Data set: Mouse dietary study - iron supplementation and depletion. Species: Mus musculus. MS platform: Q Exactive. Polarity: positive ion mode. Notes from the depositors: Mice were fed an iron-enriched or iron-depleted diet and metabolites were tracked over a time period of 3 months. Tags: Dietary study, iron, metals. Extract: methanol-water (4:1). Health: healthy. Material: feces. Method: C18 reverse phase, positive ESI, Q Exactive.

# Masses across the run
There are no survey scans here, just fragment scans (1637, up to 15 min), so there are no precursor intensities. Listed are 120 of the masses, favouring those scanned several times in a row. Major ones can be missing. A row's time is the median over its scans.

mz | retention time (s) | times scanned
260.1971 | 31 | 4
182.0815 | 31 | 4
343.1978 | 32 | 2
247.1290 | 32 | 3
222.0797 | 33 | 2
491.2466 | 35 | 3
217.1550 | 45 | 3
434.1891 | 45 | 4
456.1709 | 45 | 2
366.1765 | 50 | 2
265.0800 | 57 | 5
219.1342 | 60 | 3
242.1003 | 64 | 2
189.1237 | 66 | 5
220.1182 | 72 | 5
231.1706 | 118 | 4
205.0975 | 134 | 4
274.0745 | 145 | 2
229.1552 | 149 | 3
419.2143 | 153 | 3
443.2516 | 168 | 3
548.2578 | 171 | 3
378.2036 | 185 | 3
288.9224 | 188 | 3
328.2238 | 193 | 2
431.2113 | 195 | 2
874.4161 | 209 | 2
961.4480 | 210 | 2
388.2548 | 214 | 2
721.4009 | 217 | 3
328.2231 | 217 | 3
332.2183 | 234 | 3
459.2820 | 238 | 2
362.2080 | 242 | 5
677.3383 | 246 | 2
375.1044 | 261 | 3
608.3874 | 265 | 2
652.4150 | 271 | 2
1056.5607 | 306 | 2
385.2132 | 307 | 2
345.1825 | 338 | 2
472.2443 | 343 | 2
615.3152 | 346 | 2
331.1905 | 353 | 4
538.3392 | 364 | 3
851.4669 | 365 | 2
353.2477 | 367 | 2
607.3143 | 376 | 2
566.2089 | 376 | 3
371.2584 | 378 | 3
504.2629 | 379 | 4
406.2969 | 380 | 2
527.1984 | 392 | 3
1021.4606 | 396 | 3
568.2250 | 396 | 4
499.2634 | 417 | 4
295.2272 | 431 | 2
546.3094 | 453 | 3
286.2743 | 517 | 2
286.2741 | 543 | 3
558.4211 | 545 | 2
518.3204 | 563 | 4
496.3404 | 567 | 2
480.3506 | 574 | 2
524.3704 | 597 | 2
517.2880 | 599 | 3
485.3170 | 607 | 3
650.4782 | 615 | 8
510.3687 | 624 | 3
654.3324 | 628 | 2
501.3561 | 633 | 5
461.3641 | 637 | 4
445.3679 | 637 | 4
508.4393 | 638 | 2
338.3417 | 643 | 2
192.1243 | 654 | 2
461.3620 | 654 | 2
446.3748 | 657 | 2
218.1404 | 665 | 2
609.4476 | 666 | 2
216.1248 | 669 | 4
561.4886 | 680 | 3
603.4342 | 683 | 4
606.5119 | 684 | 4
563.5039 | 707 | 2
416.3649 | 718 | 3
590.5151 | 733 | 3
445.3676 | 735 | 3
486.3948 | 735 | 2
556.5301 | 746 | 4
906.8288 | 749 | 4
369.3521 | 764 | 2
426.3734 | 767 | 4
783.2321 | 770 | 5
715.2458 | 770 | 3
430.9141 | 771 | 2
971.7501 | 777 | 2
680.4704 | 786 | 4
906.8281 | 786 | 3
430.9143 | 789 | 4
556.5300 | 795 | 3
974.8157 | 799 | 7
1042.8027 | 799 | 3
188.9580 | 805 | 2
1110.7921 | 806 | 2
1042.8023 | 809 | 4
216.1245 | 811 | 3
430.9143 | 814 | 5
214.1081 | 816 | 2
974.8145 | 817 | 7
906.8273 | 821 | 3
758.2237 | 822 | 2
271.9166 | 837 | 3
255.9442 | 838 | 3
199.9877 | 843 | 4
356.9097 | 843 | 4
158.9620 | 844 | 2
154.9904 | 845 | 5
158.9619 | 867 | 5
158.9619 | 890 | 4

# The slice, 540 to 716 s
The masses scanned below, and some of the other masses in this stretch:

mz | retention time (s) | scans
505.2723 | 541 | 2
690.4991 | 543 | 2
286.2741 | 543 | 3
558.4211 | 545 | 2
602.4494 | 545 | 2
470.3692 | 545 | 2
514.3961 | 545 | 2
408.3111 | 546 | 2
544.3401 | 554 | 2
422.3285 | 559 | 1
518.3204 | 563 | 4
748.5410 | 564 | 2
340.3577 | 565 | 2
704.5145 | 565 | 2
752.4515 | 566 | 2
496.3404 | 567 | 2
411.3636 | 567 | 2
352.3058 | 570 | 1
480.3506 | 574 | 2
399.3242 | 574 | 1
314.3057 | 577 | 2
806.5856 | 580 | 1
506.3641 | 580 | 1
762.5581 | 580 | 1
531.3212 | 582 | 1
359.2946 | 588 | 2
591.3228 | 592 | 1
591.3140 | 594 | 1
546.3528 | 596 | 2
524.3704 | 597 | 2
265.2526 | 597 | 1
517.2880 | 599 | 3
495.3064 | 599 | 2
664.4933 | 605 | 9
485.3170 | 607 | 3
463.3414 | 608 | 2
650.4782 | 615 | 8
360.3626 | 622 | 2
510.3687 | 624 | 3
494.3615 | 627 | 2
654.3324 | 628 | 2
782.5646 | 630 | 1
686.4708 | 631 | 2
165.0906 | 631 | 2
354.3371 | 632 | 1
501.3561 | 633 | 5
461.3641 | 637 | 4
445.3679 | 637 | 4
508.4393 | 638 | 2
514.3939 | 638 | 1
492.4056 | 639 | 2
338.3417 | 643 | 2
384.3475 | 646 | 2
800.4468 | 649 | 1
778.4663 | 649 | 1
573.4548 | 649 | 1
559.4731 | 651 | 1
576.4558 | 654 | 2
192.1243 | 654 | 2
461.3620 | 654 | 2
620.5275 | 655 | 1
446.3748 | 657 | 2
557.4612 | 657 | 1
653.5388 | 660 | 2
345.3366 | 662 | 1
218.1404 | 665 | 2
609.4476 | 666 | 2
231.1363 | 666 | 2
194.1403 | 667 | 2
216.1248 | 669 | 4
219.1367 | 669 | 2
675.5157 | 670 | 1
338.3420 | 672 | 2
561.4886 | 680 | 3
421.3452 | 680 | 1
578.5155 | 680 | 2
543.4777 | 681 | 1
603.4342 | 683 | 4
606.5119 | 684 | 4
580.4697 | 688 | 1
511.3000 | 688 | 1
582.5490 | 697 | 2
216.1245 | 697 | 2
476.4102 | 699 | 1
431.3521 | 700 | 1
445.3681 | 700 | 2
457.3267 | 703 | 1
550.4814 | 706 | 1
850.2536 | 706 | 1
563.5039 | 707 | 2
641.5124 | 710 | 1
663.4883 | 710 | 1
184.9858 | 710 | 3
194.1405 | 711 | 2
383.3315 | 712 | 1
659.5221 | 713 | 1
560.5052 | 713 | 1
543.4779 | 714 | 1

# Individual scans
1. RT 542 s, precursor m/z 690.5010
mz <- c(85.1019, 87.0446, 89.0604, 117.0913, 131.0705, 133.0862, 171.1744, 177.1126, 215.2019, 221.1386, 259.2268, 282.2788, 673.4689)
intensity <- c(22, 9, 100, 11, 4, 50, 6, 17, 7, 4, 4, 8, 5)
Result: Tentatively CCCCCCCCCOCCOCCOCCOCCOCCOCCOCCOCCOCCOCCOCCOCCO (C33H68O13, [M+NH4]+). Estimated probability 0.51. Likely class: Organooxygen compounds.
Structure candidates for C33H68O13 [M+NH4]+, most likely first: CCCCCCCCCOCCOCCOCCOCCOCCOCCOCCOCCOCCOCCOCCOCCO, p=0.51 | none of these, p=0.49
Peak formulas, by exact mass: m/z 85.1019 C6H13+ | m/z 87.0446 C4H7O2+ | m/z 89.0604 C4H9O2+ | m/z 117.0913 C6H13O2+ | m/z 131.0705 C6H11O3+ | m/z 133.0862 C6H13O3+ | m/z 171.1744 C11H23O+ | m/z 177.1126 C8H17O4+ | m/z 215.2019 C13H27O2+ | m/z 221.1386 C10H21O5+ | m/z 259.2268 C15H31O3+ | m/z 282.2788 C18H36NO+

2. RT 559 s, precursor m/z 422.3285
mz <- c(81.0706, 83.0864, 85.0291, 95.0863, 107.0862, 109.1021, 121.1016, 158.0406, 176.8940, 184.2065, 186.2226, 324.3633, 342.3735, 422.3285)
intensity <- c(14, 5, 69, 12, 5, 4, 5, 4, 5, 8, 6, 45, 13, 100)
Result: Ion formula probably C25H44NO4+. Estimated probability 0.74. Likely class: Fatty Acyls.
Peak formulas, by exact mass: m/z 81.0706 C6H9+ | m/z 83.0864 C6H11+ | m/z 85.0291 C4H5O2+ | m/z 95.0863 C7H11+ | m/z 107.0862 C8H11+ | m/z 109.1021 C8H13+ | m/z 121.1016 C9H13+ | m/z 184.2065 C12H26N+ | m/z 186.2226 C12H28N+ | m/z 422.3285 C25H44NO4+ precursor

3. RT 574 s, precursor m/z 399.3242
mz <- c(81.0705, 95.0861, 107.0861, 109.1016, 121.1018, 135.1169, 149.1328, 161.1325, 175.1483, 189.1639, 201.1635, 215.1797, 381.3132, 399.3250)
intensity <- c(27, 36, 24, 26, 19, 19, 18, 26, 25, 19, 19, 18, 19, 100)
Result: Ion C27H43O2+, likely [M+H-2H2O]+ of C27H46O4; structure open. Estimated probability 0.75. Likely class: Steroids and steroid derivatives.
Structure candidates, most likely first: 3beta,7beta-Dihydroxy-5beta-cholestan-26-oic acid, CC(CCCC(C)C1CCC2C3C(O)CC4CC(O)CCC4(C)C3CCC12C)C(=O)O as [M+H-2H2O]+, p=0.19 | 3-hydroxy-5-cholestenoic acid, CC(CCCC(C)C1CCC2C3CC=C4CC(O)CCC4(C)C3CCC12C)C(=O)O as [M+H-H2O]+, p=0.19 | none of these, p=0.62
Peak formulas, by exact mass: m/z 81.0705 C6H9+ | m/z 95.0861 C7H11+ | m/z 107.0861 C8H11+ | m/z 109.1016 C8H13+ | m/z 121.1018 C9H13+ | m/z 135.1169 C10H15+ | m/z 149.1328 C11H17+ | m/z 161.1325 C12H17+ | m/z 175.1483 C13H19+ | m/z 189.1639 C14H21+ | m/z 201.1635 C15H21+ | m/z 215.1797 C16H23+ | m/z 399.3250 C27H43O2+ precursor

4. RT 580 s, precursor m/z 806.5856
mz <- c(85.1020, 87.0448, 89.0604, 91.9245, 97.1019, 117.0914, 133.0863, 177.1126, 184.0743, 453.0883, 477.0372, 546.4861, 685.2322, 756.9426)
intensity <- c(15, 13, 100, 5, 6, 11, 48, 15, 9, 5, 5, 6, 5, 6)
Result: Ion C39H84NO15+, likely [M+NH4]+ of C39H80O15; structure open. Estimated probability 0.86.
Structure candidates for C39H80O15 [M+NH4]+, most likely first: CCCCCCCCCCCOCCOCCOCCOCCOCCOCCOCCOCCOCCOCCOCCOCCOCCOCCO, p=0.51 | none of these, p=0.49
Peak formulas, by exact mass: m/z 85.1020 C6H13+ | m/z 87.0448 C4H7O2+ | m/z 89.0604 C4H9O2+ | m/z 97.1019 C7H13+ | m/z 117.0914 C6H13O2+ | m/z 133.0863 C6H13O3+ | m/z 177.1126 C8H17O4+

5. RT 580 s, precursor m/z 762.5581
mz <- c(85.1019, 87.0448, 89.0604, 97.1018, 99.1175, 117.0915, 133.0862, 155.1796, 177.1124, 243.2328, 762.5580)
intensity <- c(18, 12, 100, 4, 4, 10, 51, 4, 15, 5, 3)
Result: Ion formula probably C37H80NO14+. Estimated probability 0.60. Likely class: Organooxygen compounds.
Structure candidates for C37H76O14 [M+NH4]+, most likely first: CCCCCCCCCCOCC(C)OCCOCCOCCOCCOCCOCCOCCOCCOCCOCCOCCOCCO (in silico), p=0.12 | CCCCCCCCCCCOCCOCCOCCOCCOCCOCCOCCOCCOCCOCCOCCOCCOCCO, p=0.03 | none of these, p=0.85
Peak formulas, by exact mass: m/z 85.1019 C6H13+ | m/z 87.0448 C4H7O2+ | m/z 89.0604 C4H9O2+ | m/z 97.1018 C7H13+ | m/z 117.0915 C6H13O2+ | m/z 133.0862 C6H13O3+ | m/z 177.1124 C8H17O4+ | m/z 243.2328 C15H31O2+ | m/z 762.5580 C37H80NO14+ precursor

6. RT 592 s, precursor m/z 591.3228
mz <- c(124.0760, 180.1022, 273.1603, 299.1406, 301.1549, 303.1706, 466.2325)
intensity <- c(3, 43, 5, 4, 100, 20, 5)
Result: Tentative formulas, best first: C38H43N2O4+ 0.24. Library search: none.

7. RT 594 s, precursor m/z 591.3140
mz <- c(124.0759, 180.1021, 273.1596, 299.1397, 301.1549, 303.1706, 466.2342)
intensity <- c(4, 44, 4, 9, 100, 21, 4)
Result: No formula scored well. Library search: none.

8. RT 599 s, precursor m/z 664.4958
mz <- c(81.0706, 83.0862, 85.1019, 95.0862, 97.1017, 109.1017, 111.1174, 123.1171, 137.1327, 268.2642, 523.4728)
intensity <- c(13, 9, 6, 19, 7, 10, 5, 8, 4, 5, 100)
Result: Ion formula C35H71NO8P+; adduct and structure open. Estimated probability 1.00. Likely class: Glycerophospholipids.
Peak formulas, by exact mass: m/z 81.0706 C6H9+ | m/z 83.0862 C6H11+ | m/z 85.1019 C6H13+ | m/z 95.0862 C7H11+ | m/z 97.1017 C7H13+ | m/z 109.1017 C8H13+ | m/z 111.1174 C8H15+ | m/z 123.1171 C9H15+ | m/z 137.1327 C10H17+ | m/z 268.2642 C17H34NO+ | m/z 523.4728 C33H63O4+

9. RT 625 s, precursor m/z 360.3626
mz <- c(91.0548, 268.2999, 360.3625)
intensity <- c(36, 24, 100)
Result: [M]+ of C25H46N: Cetalkonium, CCCCCCCCCCCCCCCC[N+](C)(C)Cc1ccccc1, or an isomer much like it. Estimated probability 0.97. Likely class: Benzene and substituted derivatives.
Peak formulas, by exact mass: m/z 91.0548 C7H7+ | m/z 268.2999 C18H38N+ | m/z 360.3625 C25H46N+ precursor

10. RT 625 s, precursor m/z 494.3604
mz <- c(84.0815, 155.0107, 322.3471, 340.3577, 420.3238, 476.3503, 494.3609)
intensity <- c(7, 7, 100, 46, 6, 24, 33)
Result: C25H52NO6P, seen as [M+H]+: LPE O-20:1.
Peak formulas, by exact mass: m/z 84.0815 C5H10N+ | m/z 155.0107 C3H8O5P+ | m/z 322.3471 C22H44N+ | m/z 340.3577 C22H46NO+ | m/z 494.3609 C25H53NO6P+ precursor

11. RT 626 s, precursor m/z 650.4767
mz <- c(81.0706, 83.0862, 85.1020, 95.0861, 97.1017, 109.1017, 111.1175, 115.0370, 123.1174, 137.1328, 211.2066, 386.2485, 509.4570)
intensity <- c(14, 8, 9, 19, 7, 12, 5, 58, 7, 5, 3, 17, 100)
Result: [M+H]+ of PE 29:0, C34H68NO8P (rule-based lipid annotation). Only the total of carbons and double bonds is known.
Peak formulas, by exact mass: m/z 81.0706 C6H9+ | m/z 83.0862 C6H11+ | m/z 85.1020 C6H13+ | m/z 95.0861 C7H11+ | m/z 97.1017 C7H13+ | m/z 109.1017 C8H13+ | m/z 111.1175 C8H15+ | m/z 123.1174 C9H15+ | m/z 137.1328 C10H17+ | m/z 509.4570 C32H61O4+

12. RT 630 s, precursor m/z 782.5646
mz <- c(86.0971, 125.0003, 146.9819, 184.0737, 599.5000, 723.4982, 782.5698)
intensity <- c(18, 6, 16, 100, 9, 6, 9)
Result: Ion formula C42H82NNaO8P+; adduct and structure open. Estimated probability 0.97. Likely class: Glycerophospholipids.
Peak formulas, by exact mass: m/z 86.0971 C5H12N+ | m/z 146.9819 C2H5NaO4P+ | m/z 599.5000 C37H68NaO4+ | m/z 723.4982 C39H73NaO8P+ | m/z 782.5698 C42H82NNaO8P+ precursor

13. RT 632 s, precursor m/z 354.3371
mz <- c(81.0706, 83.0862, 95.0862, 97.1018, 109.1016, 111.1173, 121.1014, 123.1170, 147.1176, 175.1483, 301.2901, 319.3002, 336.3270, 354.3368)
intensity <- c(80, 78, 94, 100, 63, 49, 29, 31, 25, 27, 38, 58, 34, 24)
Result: Ion formula C22H44NO2+; adduct and structure open. Estimated probability 0.96.
Peak formulas, by exact mass: m/z 81.0706 C6H9+ | m/z 83.0862 C6H11+ | m/z 95.0862 C7H11+ | m/z 97.1018 C7H13+ | m/z 109.1016 C8H13+ | m/z 111.1173 C8H15+ | m/z 121.1014 C9H13+ | m/z 123.1170 C9H15+ | m/z 147.1176 C11H15+ | m/z 175.1483 C13H19+ | m/z 301.2901 C22H37+ | m/z 319.3002 C22H39O+ | m/z 336.3270 C22H42NO+ | m/z 354.3368 C22H44NO2+ precursor

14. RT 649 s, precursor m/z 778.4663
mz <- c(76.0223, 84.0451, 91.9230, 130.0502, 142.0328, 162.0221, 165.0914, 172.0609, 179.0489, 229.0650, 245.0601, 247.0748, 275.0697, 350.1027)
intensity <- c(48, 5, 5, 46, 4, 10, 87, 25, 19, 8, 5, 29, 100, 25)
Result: Ion formula probably C41H68N3O9S+. Estimated probability 0.59.
Peak formulas, by exact mass: m/z 76.0223 C2H6NS+ | m/z 84.0451 C4H6NO+ | m/z 130.0502 C5H8NO3+ | m/z 142.0328 C6H8NOS+ | m/z 162.0221 C5H8NO3S+ | m/z 165.0914 C10H13O2+ | m/z 172.0609 C7H10NO4+ | m/z 247.0748 C9H15N2O4S+ | m/z 275.0697 C10H15N2O5S+

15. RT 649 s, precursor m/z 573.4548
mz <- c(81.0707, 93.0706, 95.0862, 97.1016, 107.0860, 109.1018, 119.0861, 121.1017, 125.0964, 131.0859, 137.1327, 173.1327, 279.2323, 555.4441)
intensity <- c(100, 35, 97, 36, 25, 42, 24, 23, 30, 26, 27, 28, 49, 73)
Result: Ion formula C36H61O5+; adduct and structure open. Estimated probability 0.96.
Peak formulas, by exact mass: m/z 81.0707 C6H9+ | m/z 93.0706 C7H9+ | m/z 95.0862 C7H11+ | m/z 97.1016 C7H13+ | m/z 107.0860 C8H11+ | m/z 109.1018 C8H13+ | m/z 119.0861 C9H11+ | m/z 121.1017 C9H13+ | m/z 125.0964 C8H13O+ | m/z 131.0859 C10H11+ | m/z 137.1327 C10H17+ | m/z 173.1327 C13H17+ | m/z 279.2323 C18H31O2+ | m/z 555.4441 C36H59O4+

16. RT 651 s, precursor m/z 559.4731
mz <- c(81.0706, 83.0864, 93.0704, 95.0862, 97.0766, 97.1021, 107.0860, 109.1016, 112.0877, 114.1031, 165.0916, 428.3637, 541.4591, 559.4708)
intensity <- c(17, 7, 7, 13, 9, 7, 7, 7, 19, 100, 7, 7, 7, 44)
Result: Low-mass fragments fit 114.1031 C5H12N3+, 109.1016 C8H13+, 107.0860 C8H11+, 97.1021 C7H13+, 97.0766 C5H9N2+, 95.0862 C7H11+, 93.0704 C7H9+, 83.0864 C6H11+, 81.0706 C6H9+. No formula scored well. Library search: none.

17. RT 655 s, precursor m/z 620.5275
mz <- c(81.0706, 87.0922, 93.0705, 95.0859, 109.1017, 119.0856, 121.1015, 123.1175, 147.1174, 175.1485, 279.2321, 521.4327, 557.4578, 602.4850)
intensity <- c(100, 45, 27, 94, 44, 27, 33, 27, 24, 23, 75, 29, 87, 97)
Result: Ion formula probably C38H70NO5+.
Peak formulas, by exact mass: m/z 81.0706 C6H9+ | m/z 93.0705 C7H9+ | m/z 95.0859 C7H11+ | m/z 109.1017 C8H13+ | m/z 119.0856 C9H11+ | m/z 121.1015 C9H13+ | m/z 123.1175 C9H15+ | m/z 147.1174 C11H15+ | m/z 175.1485 C13H19+ | m/z 279.2321 C18H31O2+ | m/z 557.4578 C36H61O4+

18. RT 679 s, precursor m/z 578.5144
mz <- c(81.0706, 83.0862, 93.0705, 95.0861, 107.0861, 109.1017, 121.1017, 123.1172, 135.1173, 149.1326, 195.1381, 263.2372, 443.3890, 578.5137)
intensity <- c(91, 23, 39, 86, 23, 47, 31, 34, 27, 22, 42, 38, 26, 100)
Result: Ion formula probably C36H68NO4+. Estimated probability 0.59.
Structure candidates for C36H64O4 [M+NH4]+, most likely first: 12-[(9Z,12Z)-octadeca-9,12-dienoyl]oxyoctadec-9-enoic acid, CCCCCC=CCC=CCCCCCCCC(=O)OC(CC=CCCCCCCCC(=O)O)CCCCCC, p=0.11 | CCCCCC=CCC=CCCCCCCCC(=O)OC(=O)CCCCCCCC=CCC(O)CCCCCC, p=0.06 | FAHFA 36:3, CCCCCC=CCC=CCCCCCCCC(=O)OC(C=CCCCCCCCC)CCCCCCC(=O)O, p=0.03 | none of these, p=0.80
Peak formulas, by exact mass: m/z 81.0706 C6H9+ | m/z 83.0862 C6H11+ | m/z 93.0705 C7H9+ | m/z 95.0861 C7H11+ | m/z 107.0861 C8H11+ | m/z 109.1017 C8H13+ | m/z 121.1017 C9H13+ | m/z 123.1172 C9H15+ | m/z 135.1173 C10H15+ | m/z 149.1326 C11H17+ | m/z 195.1381 C12H19O2+ | m/z 263.2372 C18H31O+ | m/z 578.5137 C36H68NO4+ precursor

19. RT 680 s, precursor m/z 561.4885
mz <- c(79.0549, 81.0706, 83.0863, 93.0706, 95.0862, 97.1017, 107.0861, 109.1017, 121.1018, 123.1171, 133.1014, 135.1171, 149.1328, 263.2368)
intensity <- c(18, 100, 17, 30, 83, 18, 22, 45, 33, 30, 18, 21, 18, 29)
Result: Ion formula C36H65O4+; adduct and structure open. Estimated probability 1.00.
Peak formulas, by exact mass: m/z 79.0549 C6H7+ | m/z 81.0706 C6H9+ | m/z 83.0863 C6H11+ | m/z 93.0706 C7H9+ | m/z 95.0862 C7H11+ | m/z 97.1017 C7H13+ | m/z 107.0861 C8H11+ | m/z 109.1017 C8H13+ | m/z 121.1018 C9H13+ | m/z 123.1171 C9H15+ | m/z 133.1014 C10H13+ | m/z 135.1171 C10H15+ | m/z 149.1328 C11H17+ | m/z 263.2368 C18H31O+

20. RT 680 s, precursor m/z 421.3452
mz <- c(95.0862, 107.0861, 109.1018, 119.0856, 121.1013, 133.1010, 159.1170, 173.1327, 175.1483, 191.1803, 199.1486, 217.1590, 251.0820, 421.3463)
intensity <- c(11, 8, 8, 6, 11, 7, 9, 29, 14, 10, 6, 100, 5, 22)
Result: Ion formula C30H45O+; adduct and structure open. Estimated probability 0.99. Likely class: Prenol lipids.
Peak formulas, by exact mass: m/z 95.0862 C7H11+ | m/z 107.0861 C8H11+ | m/z 109.1018 C8H13+ | m/z 119.0856 C9H11+ | m/z 121.1013 C9H13+ | m/z 133.1010 C10H13+ | m/z 159.1170 C12H15+ | m/z 173.1327 C13H17+ | m/z 175.1483 C13H19+ | m/z 191.1803 C14H23+ | m/z 199.1486 C15H19+ | m/z 217.1590 C15H21O+ | m/z 421.3463 C30H45O+ precursor

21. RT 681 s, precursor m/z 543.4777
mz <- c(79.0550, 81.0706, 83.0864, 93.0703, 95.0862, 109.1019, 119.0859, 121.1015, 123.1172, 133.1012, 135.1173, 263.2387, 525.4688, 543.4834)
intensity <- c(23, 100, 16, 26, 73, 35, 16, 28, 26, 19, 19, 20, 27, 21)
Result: Ion formula C36H63O3+; adduct and structure open. Estimated probability 0.97.
Peak formulas, by exact mass: m/z 79.0550 C6H7+ | m/z 81.0706 C6H9+ | m/z 83.0864 C6H11+ | m/z 93.0703 C7H9+ | m/z 95.0862 C7H11+ | m/z 109.1019 C8H13+ | m/z 119.0859 C9H11+ | m/z 121.1015 C9H13+ | m/z 123.1172 C9H15+ | m/z 133.1012 C10H13+ | m/z 135.1173 C10H15+ | m/z 263.2387 C18H31O+ | m/z 525.4688 C36H61O2+ | m/z 543.4834 C36H63O3+ precursor

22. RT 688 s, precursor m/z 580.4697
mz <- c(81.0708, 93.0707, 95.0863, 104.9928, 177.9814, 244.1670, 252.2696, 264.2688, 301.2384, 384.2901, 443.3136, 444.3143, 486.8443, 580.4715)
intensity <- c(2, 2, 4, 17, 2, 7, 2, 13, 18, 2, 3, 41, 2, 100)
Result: Low-mass fragments fit 95.0863 C7H11+, 93.0707 C7H9+. No formula scored well. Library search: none.

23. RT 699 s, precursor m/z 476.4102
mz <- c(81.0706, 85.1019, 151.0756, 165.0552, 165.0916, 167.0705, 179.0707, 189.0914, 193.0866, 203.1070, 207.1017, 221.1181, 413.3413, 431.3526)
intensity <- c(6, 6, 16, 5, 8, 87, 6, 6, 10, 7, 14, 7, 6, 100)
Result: Formula C30H53NO3 ([M+H]+), rings plus double bonds: 5. No structure assigned.
Peak formulas, by exact mass: m/z 81.0706 C6H9+ | m/z 85.1019 C6H13+ | m/z 151.0756 C9H11O2+ | m/z 165.0552 C9H9O3+ | m/z 165.0916 C10H13O2+ | m/z 167.0705 C9H11O3+ | m/z 179.0707 C10H11O3+ | m/z 189.0914 C12H13O2+ | m/z 193.0866 C11H13O3+ | m/z 203.1070 C13H15O2+ | m/z 207.1017 C12H15O3+ | m/z 221.1181 C13H17O3+ | m/z 413.3413 C28H45O2+ | m/z 431.3526 C28H47O3+

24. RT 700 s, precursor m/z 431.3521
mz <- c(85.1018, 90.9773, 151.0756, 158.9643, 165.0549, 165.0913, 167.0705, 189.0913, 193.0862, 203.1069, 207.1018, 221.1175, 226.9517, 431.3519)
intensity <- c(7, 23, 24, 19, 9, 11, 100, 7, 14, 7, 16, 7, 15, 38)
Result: Ion formula C28H47O3+; adduct and structure open. Estimated probability 0.99.
Peak formulas, by exact mass: m/z 85.1018 C6H13+ | m/z 151.0756 C9H11O2+ | m/z 165.0549 C9H9O3+ | m/z 165.0913 C10H13O2+ | m/z 167.0705 C9H11O3+ | m/z 189.0913 C12H13O2+ | m/z 193.0862 C11H13O3+ | m/z 203.1069 C13H15O2+ | m/z 207.1018 C12H15O3+ | m/z 221.1175 C13H17O3+ | m/z 431.3519 C28H47O3+ precursor

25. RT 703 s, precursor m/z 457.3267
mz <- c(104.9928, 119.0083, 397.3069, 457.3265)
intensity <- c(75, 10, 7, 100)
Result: Tentative formulas, best first: C26H50O2PS+ 0.19; C24H45N2O6+ 0.10. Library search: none.

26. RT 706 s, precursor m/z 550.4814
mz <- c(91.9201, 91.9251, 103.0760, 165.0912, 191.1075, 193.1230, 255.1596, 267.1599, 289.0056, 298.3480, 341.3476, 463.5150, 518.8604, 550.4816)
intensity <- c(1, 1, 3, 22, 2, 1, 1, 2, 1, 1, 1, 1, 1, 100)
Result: Probably Cer 32:0;O3, C32H65NO4, as [M+Na]+. Another ion of the same compound would help confirm this. Estimated probability 0.89.
Peak formulas, by exact mass: m/z 103.0760 C5H11O2+ | m/z 165.0912 C10H13O2+ | m/z 193.1230 C12H17O2+ | m/z 298.3480 C20H44N+ | m/z 550.4816 C32H65NNaO4+ precursor

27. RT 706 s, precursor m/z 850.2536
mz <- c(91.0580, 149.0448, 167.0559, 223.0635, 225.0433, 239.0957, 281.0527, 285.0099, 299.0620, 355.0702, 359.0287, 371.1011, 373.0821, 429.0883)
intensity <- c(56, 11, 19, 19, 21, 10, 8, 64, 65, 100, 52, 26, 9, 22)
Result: Likely siloxane background ion. Estimated probability 0.95.

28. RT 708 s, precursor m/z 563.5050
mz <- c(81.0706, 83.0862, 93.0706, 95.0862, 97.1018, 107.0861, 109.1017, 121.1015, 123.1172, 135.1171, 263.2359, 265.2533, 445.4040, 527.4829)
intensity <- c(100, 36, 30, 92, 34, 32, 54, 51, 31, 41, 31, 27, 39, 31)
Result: Ion formula C36H67O4+; adduct and structure open. Estimated probability 0.97.
Peak formulas, by exact mass: m/z 81.0706 C6H9+ | m/z 83.0862 C6H11+ | m/z 93.0706 C7H9+ | m/z 95.0862 C7H11+ | m/z 97.1018 C7H13+ | m/z 107.0861 C8H11+ | m/z 109.1017 C8H13+ | m/z 121.1015 C9H13+ | m/z 123.1172 C9H15+ | m/z 135.1171 C10H15+ | m/z 265.2533 C18H33O+ | m/z 445.4040 C30H53O2+ | m/z 527.4829 C36H63O2+

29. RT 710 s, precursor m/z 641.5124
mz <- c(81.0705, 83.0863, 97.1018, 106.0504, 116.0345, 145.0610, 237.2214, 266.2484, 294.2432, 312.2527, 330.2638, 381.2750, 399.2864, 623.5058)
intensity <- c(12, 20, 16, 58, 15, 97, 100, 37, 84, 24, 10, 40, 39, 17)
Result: Ion C36H69N2O7+, likely [M+H]+ of C36H68N2O7; structure open. Estimated probability 0.98.
Structure candidates for C36H68N2O7 [M+H]+, most likely first: CC(C)CCCCCCCCCCCC(=O)OC(CCCCCCCCCCC(C)C)CC(=O)NCC(=O)NC(CO)C(=O)O, p=0.10 | Topostin D (D640), CCCCCCCCCCCCCC(CC(=O)NCC(=O)NC(CO)C(=O)O)OC(=O)CCCCCCCCCCCC(C)C, p=0.08 | none of these, p=0.82
Peak formulas, by exact mass: m/z 81.0705 C6H9+ | m/z 83.0863 C6H11+ | m/z 97.1018 C7H13+ | m/z 106.0504 C3H8NO3+ | m/z 116.0345 C4H6NO3+ | m/z 145.0610 C5H9N2O3+ | m/z 237.2214 C16H29O+ | m/z 266.2484 C17H32NO+ | m/z 294.2432 C18H32NO2+ | m/z 330.2638 C18H36NO4+ | m/z 381.2750 C21H37N2O4+ | m/z 399.2864 C21H39N2O5+

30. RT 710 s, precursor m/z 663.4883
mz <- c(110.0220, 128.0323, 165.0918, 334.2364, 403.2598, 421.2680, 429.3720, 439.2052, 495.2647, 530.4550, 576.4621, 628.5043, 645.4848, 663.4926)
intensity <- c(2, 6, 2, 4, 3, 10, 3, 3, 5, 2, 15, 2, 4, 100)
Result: No formula scored well. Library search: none.

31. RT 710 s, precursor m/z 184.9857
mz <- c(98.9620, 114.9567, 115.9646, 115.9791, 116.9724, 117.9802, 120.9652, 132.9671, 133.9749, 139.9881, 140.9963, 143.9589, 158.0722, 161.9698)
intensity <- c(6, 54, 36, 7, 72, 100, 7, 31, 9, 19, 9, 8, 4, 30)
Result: Likely inorganic or metal-containing ion. Estimated probability 0.80.

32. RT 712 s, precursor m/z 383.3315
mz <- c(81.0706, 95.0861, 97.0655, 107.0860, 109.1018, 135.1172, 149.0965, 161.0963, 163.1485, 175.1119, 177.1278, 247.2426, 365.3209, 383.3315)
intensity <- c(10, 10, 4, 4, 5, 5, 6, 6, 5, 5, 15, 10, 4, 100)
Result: [M+H]+ of C27H42O, probably CC(C)CCCC(C)C1CCC2C3=CC=C4CC(=O)CCC4(C)C3CCC21C. Estimated probability 0.72. Likely class: Steroids and steroid derivatives.
Structure candidates for C27H42O [M+H]+, most likely first: CC(C)CCCC(C)C1CCC2C3=CC=C4CC(=O)CCC4(C)C3CCC21C, p=0.72 | none of these, p=0.28
Peak formulas, by exact mass: m/z 81.0706 C6H9+ | m/z 95.0861 C7H11+ | m/z 97.0655 C6H9O+ | m/z 107.0860 C8H11+ | m/z 109.1018 C8H13+ | m/z 135.1172 C10H15+ | m/z 149.0965 C10H13O+ | m/z 161.0963 C11H13O+ | m/z 163.1485 C12H19+ | m/z 175.1119 C12H15O+ | m/z 177.1278 C12H17O+ | m/z 247.2426 C18H31+ | m/z 365.3209 C27H41+ | m/z 383.3315 C27H43O+ precursor

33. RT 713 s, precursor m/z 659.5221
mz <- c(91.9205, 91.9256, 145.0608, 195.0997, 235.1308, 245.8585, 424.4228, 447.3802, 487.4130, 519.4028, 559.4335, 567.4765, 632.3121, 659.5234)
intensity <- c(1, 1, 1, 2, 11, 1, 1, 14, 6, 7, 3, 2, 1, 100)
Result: Ion formula probably C36H71N2O8+. Another ion of the same compound would help confirm this. Estimated probability 0.65.
Peak formulas, by exact mass: m/z 145.0608 C5H9N2O3+ | m/z 447.3802 C24H51N2O5+ | m/z 487.4130 C27H55N2O5+ | m/z 519.4028 C27H55N2O7+ | m/z 559.4335 C30H59N2O7+ | m/z 567.4765 C33H63N2O5+ | m/z 659.5234 C36H71N2O8+ precursor

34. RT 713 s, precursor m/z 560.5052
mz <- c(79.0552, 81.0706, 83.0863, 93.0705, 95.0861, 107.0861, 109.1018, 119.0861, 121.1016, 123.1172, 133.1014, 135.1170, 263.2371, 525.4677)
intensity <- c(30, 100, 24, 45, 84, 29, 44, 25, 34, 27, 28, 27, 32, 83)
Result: Ion formula probably C36H66NO3+. Estimated probability 0.74.
Peak formulas, by exact mass: m/z 79.0552 C6H7+ | m/z 81.0706 C6H9+ | m/z 83.0863 C6H11+ | m/z 93.0705 C7H9+ | m/z 95.0861 C7H11+ | m/z 107.0861 C8H11+ | m/z 109.1018 C8H13+ | m/z 119.0861 C9H11+ | m/z 121.1016 C9H13+ | m/z 123.1172 C9H15+ | m/z 133.1014 C10H13+ | m/z 135.1170 C10H15+ | m/z 263.2371 C18H31O+ | m/z 525.4677 C36H61O2+

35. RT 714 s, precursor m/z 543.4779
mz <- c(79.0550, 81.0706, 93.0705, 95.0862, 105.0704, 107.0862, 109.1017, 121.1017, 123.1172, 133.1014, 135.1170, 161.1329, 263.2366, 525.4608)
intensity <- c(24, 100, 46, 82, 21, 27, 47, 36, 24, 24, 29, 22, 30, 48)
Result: Ion formula C36H63O3+; adduct and structure open. Estimated probability 0.97.
Structure candidates, most likely first: CCCCCC=CCC=CCCCCCCCC(=O)OC(=O)CCCCCCCC=CCC=CCCCCC as [M+H]+, p=0.04 | CCCCCCC1C=CC(CCCCCCCC(=O)O)C(C=CCCCCCCCC(=O)O)C1CCCCCC as [M+H-H2O]+, p=0.04 | none of these, p=0.92
Peak formulas, by exact mass: m/z 79.0550 C6H7+ | m/z 81.0706 C6H9+ | m/z 93.0705 C7H9+ | m/z 95.0862 C7H11+ | m/z 105.0704 C8H9+ | m/z 107.0862 C8H11+ | m/z 109.1017 C8H13+ | m/z 121.1017 C9H13+ | m/z 123.1172 C9H15+ | m/z 133.1014 C10H13+ | m/z 135.1170 C10H15+ | m/z 161.1329 C12H17+ | m/z 263.2366 C18H31O+

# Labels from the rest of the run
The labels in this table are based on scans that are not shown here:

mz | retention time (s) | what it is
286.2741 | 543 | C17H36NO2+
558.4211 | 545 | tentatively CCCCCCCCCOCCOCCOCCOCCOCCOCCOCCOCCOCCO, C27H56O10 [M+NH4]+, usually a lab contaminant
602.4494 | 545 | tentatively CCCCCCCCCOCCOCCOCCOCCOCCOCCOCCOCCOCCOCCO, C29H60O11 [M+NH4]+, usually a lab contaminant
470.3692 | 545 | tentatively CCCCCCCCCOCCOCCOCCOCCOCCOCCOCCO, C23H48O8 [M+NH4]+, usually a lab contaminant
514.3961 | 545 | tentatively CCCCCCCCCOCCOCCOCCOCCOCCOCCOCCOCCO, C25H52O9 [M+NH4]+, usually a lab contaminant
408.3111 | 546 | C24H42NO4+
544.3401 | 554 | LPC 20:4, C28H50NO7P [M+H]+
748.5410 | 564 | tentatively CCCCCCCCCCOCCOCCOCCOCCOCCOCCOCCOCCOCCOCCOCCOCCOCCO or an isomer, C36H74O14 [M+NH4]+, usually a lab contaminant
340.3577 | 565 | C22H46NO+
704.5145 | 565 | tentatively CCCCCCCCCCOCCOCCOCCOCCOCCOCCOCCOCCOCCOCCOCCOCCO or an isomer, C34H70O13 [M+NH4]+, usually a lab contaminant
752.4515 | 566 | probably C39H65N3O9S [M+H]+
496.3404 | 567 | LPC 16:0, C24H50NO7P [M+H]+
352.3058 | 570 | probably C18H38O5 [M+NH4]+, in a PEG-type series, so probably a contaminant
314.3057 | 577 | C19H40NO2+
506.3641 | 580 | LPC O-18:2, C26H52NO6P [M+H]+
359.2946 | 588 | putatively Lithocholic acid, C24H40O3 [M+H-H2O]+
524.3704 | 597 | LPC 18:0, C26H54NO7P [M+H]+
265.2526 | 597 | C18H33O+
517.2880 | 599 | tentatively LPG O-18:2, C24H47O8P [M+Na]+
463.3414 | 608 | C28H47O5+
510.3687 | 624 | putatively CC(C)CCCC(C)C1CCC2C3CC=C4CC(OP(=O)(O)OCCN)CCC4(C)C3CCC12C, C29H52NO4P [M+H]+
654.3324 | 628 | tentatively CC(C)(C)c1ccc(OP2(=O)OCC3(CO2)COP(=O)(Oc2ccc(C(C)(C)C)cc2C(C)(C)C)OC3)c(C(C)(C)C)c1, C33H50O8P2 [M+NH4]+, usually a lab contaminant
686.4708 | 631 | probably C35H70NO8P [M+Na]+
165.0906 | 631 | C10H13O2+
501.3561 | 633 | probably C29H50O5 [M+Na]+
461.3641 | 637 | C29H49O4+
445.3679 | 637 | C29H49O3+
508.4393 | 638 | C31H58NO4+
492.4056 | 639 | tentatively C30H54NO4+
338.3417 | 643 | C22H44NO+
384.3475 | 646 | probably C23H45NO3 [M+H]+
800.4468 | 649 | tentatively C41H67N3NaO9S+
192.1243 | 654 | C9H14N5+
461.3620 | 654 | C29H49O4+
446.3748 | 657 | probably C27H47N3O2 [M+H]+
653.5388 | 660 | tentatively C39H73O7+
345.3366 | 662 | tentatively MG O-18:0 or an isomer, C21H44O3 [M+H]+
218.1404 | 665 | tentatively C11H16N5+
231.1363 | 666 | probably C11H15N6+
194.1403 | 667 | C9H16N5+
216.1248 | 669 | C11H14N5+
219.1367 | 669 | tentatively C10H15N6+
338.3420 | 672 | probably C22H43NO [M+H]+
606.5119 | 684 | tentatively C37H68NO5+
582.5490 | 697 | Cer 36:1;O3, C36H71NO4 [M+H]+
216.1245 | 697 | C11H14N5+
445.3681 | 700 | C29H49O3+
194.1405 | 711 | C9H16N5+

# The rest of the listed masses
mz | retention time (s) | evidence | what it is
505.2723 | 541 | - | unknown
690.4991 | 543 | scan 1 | tentatively CCCCCCCCCOCCOCCOCCOCCOCCOCCOCCOCCOCCOCCOCCOCCO, C33H68O13 [M+NH4]+, usually a lab contaminant
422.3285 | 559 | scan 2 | tentatively C25H44NO4+
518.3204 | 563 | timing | probably [M+Na]+ of the molecule that gives 496.3404 (LPC 16:0)
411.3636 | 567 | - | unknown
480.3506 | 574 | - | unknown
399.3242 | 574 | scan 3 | probably C27H46O4 [M+H-2H2O]+
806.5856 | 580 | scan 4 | probably C39H80O15 [M+NH4]+, in a PEG-type series, so probably a contaminant
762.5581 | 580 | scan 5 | tentatively C37H80NO14+, in a PEG-type series, so probably a contaminant
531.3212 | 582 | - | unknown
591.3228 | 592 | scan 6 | unknown
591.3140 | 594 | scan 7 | unknown
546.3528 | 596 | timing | probably [M+Na]+ of the molecule that gives 524.3704 (LPC 18:0)
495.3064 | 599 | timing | probably [M+H]+ of the molecule that gives 517.2880 (tentatively LPG O-18:2)
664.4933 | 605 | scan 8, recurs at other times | C35H71NO8P+ (perhaps background, or a peak's tail)
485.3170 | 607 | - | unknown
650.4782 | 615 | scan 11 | PE 29:0, C34H68NO8P [M+H]+
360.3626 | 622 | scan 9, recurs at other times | Cetalkonium or an isomer, C25H46N [M]+, usually a lab contaminant (perhaps background, or a peak's tail)
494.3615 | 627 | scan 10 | putatively LPE O-20:1, C25H52NO6P [M+H]+
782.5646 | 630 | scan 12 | C42H82NNaO8P+
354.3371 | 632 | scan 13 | C22H44NO2+
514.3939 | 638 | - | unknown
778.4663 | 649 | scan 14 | tentatively C41H68N3O9S+
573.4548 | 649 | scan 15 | C36H61O5+
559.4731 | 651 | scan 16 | unknown
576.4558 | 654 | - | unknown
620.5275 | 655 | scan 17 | tentatively C38H70NO5+
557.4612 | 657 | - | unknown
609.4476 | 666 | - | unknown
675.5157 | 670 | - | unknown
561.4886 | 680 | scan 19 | C36H65O4+
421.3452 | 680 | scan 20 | C30H45O+
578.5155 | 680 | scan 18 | tentatively C36H68NO4+
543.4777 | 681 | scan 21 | C36H63O3+
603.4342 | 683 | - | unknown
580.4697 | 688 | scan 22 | unknown
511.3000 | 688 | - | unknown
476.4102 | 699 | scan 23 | probably C30H53NO3 [M+H]+
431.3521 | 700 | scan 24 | C28H47O3+
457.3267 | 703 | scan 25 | unknown
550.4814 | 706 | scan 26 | likely Cer 32:0;O3, C32H65NO4 [M+Na]+
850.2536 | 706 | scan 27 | probably a siloxane background ion
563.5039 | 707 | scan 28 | C36H67O4+
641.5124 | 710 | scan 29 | probably C36H68N2O7 [M+H]+
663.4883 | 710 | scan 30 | unknown
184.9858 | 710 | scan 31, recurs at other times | probably an inorganic or metal-containing ion (perhaps background, or a peak's tail)
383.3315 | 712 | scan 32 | likely CC(C)CCCC(C)C1CCC2C3=CC=C4CC(=O)CCC4(C)C3CCC21C, C27H42O [M+H]+
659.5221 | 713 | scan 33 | tentatively C36H71N2O8+
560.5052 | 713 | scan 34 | tentatively C36H66NO3+
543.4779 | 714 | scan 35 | C36H63O3+

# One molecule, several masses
- At 567 s, 2 masses probably come from one molecule, LPC 16:0 (C24H50NO7P): 496.3404 [M+H]+ and 518.3204 [M+Na]+.
- At 597 s, 2 masses probably come from one molecule, LPC 18:0 (C26H54NO7P): 524.3704 [M+H]+ and 546.3528 [M+Na]+.
- At 599 s, 2 masses probably come from one molecule, tentatively LPG O-18:2 (C24H47O8P): 517.2880 [M+Na]+ and 495.3064 [M+H]+.